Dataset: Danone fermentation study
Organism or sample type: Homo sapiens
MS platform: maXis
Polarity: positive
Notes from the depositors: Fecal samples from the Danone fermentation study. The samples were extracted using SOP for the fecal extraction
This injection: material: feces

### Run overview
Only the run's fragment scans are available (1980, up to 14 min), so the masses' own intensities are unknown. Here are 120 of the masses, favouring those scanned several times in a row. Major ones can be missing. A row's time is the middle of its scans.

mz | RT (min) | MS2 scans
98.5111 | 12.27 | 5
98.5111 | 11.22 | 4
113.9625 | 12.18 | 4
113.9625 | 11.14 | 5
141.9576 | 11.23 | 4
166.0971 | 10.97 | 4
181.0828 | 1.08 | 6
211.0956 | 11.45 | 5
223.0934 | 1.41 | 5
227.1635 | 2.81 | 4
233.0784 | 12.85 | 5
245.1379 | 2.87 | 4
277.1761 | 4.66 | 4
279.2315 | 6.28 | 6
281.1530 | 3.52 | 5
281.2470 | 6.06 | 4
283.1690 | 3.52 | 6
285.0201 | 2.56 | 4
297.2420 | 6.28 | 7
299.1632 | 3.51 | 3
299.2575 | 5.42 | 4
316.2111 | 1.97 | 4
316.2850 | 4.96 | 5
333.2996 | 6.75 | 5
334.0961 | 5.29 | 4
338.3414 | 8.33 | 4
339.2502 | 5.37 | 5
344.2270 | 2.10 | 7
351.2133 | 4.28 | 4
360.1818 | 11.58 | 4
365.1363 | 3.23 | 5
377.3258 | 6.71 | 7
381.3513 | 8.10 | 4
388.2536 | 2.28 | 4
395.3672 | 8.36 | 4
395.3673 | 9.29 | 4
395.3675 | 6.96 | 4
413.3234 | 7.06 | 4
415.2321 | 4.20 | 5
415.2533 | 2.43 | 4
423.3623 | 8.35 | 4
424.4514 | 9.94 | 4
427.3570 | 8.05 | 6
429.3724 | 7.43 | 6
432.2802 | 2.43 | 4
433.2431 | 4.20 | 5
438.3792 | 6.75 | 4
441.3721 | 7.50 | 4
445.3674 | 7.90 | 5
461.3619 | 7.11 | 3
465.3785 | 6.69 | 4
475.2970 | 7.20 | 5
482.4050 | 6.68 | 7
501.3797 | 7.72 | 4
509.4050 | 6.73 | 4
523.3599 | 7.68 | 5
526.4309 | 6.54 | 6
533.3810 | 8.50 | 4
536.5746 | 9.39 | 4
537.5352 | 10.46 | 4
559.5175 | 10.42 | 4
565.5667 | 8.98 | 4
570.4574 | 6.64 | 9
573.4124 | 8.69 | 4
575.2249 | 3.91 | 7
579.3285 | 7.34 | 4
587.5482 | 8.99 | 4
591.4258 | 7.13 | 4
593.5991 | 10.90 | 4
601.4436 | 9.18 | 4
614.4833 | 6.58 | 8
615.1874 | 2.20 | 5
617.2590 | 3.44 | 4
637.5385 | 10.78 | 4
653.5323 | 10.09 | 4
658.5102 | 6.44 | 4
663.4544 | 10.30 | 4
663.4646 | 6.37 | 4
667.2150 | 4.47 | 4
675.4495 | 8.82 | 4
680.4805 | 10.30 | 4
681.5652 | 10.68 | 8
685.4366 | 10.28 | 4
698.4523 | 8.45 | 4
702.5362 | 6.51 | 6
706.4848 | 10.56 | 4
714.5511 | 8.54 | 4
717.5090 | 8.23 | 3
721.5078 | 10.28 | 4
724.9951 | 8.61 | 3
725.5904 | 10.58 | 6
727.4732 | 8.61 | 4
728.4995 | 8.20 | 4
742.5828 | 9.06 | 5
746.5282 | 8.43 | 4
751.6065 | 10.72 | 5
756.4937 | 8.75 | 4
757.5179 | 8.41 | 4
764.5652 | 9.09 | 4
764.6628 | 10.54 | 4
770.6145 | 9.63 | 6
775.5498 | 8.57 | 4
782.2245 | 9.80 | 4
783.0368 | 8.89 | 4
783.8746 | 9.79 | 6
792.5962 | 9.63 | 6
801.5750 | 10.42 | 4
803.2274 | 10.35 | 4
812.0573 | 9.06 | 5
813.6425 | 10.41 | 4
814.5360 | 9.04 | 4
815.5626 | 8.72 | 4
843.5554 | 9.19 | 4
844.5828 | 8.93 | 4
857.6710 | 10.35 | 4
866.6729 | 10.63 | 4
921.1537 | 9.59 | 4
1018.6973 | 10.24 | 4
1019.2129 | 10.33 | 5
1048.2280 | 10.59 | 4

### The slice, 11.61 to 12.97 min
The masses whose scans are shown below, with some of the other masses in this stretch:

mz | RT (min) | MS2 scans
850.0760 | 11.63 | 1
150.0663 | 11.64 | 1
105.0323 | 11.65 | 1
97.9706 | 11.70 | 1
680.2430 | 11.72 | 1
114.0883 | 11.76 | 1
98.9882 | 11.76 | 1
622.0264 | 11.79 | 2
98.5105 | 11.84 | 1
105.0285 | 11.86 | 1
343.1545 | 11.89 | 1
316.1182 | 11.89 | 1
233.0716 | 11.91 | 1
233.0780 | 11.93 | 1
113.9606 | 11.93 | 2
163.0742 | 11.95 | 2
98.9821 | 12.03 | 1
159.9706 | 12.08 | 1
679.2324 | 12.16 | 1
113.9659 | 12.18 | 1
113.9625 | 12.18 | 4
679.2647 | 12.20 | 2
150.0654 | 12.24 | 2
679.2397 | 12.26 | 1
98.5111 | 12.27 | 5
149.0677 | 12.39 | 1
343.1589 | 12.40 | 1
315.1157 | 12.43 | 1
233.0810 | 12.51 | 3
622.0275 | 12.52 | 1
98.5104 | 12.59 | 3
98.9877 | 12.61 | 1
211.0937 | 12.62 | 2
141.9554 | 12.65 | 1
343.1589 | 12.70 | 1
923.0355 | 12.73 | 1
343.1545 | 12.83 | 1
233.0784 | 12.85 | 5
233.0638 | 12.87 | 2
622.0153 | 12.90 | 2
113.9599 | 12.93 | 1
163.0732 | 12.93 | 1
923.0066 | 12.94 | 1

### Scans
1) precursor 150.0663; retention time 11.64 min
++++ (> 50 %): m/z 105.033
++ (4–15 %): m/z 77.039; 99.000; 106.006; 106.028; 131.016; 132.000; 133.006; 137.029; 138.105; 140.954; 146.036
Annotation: Composition C7H8N3O+; not identified further. This scan alone may not settle the call.

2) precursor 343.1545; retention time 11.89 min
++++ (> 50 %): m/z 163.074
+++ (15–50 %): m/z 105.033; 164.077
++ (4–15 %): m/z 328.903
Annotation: Composition C20H23O5+; not identified further. This scan alone may not settle the call.

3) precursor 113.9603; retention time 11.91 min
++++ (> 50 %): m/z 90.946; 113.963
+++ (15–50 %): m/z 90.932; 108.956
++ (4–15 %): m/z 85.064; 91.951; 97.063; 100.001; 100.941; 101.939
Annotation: Reads as inorganic or metal-containing ion. Confidence 0.80.

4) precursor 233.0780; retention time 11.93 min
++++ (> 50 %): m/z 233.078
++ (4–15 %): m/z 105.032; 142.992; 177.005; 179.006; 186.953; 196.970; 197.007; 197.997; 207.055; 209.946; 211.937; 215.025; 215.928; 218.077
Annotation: Tentative composition C11H14NaO4+. This scan alone may not settle the call.

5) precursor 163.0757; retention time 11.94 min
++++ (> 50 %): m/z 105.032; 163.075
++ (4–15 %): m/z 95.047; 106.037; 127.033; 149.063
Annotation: Tentative composition C10H11O2+. Some main peaks are unassigned, so the spectrum may be mixed.

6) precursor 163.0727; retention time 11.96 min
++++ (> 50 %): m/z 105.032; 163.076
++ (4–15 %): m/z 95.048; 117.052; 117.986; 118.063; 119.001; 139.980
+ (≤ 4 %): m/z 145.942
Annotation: Formula: undetermined. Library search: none.

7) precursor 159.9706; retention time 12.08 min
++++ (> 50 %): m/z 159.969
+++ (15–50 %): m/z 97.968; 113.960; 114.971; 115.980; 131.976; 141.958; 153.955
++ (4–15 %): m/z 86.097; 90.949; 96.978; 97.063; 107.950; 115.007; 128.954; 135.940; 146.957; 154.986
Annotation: Reads as inorganic or metal-containing ion. Confidence 0.80.

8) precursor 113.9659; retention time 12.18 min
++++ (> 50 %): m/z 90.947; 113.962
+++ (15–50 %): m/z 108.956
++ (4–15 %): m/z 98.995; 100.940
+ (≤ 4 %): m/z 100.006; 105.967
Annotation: Reads as iron adduct ion (FeC2H4NO+). Confidence 0.96.

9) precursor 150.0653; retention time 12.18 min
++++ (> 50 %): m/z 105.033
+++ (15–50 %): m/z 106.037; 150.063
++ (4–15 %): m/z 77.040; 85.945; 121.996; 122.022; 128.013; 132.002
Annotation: Tentative composition C7H8N3O+. This scan alone may not settle the call.

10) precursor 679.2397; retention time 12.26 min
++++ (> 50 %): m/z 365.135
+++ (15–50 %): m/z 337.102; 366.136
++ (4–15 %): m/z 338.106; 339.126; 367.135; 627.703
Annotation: Tentative composition C35H35N8O5S+. This scan alone may not settle the call. Confidence 0.63.
Chance of each structure for C35H34N8O5S [M+H]+:
- 0.11 [C-]#[N+]C(=Cc1cc2c(s1)-c1ccc(N(C)CCOC(=O)NCc3ccc(COc4nc(N)nc5nc[nH]c45)cc3)cc1C2(C)C)C(=O)OC
- 0.06 COC(=O)C(C#N)=Cc1cc2c(s1)-c1ccc(N(C)CCOC(=O)NCc3ccc(COc4nc(N)nc5nc[nH]c45)cc3)cc1C2(C)C
- 0.83 something else

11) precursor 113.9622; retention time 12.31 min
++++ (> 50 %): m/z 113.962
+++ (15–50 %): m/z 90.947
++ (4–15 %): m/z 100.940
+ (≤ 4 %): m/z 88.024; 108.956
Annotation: Reads as inorganic or metal-containing ion. This scan alone may not settle the call. Confidence 0.52.

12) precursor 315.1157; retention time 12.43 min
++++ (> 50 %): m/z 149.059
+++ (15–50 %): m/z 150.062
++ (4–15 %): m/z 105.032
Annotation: Tentative formulas, best first: C11H20N2NaO7+ 0.10. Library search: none.

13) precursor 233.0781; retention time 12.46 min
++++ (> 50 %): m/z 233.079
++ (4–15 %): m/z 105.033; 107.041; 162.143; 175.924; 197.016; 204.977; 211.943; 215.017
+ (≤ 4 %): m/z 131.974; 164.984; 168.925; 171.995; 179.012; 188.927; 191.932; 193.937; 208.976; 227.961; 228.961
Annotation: Composition C11H14NaO4+; not identified further. This ion alone may not settle the call.

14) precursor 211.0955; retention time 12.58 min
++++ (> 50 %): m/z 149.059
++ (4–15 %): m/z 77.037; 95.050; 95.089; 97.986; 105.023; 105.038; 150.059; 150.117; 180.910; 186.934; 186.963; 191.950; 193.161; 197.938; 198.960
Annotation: Likely 2-(2-Hydroxyethoxy)ethyl benzoate, O=C(OCCOCCO)c1ccccc1 (C11H14O4, [M+H]+). Confidence 0.70. Likely class: Benzene and substituted derivatives. This scan alone may not settle the call.
Chance of each structure for C11H14O4 [M+H]+:
- 0.70 2-(2-Hydroxyethoxy)ethyl benzoate, O=C(OCCOCCO)c1ccccc1
- 0.30 something else
Peaks:
- 95.050 C6H7O+
- 149.059 C9H9O2+ (loss of C2H6O2)

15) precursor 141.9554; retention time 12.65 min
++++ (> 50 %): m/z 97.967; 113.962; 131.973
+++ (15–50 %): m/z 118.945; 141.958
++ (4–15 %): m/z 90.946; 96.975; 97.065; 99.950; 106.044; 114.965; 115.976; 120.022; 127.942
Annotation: Reads as inorganic or metal-containing ion. Confidence 0.80.

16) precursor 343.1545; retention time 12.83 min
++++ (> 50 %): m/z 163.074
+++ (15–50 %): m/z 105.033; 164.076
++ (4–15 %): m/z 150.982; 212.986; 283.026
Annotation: Composition C20H23O5+; not identified further. This scan alone may not settle the call.

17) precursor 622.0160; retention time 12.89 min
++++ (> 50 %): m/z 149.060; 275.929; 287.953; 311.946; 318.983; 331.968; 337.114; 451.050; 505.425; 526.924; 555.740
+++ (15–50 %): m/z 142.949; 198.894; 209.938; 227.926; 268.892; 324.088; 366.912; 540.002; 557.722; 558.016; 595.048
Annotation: Reads as inorganic or metal-containing ion. Confidence 0.65.

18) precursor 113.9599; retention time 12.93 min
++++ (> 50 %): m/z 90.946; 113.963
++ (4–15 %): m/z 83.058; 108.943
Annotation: Reads as inorganic or metal-containing ion. This scan alone may not settle the call. Confidence 0.68.

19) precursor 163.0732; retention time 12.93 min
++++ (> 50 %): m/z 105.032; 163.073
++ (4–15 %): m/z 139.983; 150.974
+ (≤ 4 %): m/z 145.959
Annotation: Tentative composition C8H12NaO2+. Confidence 0.82.
Peaks:
- 105.032 C5H6NaO+ (loss of C3H6O)
- 163.073 C8H12NaO2+ (precursor)

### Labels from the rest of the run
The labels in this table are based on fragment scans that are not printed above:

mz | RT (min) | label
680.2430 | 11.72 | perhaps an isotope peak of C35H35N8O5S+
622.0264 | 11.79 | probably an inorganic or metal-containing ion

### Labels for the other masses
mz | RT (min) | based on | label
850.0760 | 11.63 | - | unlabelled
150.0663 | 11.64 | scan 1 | probably C7H8N3O+
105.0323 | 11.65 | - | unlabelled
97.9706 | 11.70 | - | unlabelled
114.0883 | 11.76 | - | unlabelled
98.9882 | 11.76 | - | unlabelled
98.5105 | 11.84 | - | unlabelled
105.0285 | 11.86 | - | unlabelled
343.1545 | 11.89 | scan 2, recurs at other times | probably C20H23O5+ (perhaps background, or a peak's tail)
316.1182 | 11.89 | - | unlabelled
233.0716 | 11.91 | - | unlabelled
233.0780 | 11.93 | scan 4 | tentatively C11H14NaO4+
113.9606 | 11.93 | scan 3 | probably an inorganic or metal-containing ion
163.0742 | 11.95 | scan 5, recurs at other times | tentatively C10H11O2+ (the spectrum may be mixed) (perhaps background, or a peak's tail)
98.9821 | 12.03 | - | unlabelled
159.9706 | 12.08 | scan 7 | probably an inorganic or metal-containing ion
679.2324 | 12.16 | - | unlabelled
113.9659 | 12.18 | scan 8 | probably an iron adduct ion
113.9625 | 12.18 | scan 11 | probably an inorganic or metal-containing ion
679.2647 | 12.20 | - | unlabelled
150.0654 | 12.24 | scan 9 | tentatively C7H8N3O+
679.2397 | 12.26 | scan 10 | tentatively C35H35N8O5S+
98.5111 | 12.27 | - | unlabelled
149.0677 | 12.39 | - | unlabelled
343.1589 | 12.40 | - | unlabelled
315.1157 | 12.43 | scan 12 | unlabelled
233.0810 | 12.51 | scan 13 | probably C11H14NaO4+
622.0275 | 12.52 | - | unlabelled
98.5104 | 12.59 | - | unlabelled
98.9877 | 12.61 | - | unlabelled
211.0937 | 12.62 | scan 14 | likely 2-(2-Hydroxyethoxy)ethyl benzoate, C11H14O4 [M+H]+, usually a lab contaminant
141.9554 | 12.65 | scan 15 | probably an inorganic or metal-containing ion
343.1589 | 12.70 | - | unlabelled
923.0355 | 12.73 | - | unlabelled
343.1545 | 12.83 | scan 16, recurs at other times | probably C20H23O5+ (perhaps background, or a peak's tail)
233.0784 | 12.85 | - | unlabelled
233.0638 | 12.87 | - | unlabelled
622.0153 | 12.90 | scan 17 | probably an inorganic or metal-containing ion
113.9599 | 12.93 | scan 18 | probably an inorganic or metal-containing ion
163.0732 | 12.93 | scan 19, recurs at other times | tentatively C8H12NaO2+ (perhaps background, or a peak's tail)
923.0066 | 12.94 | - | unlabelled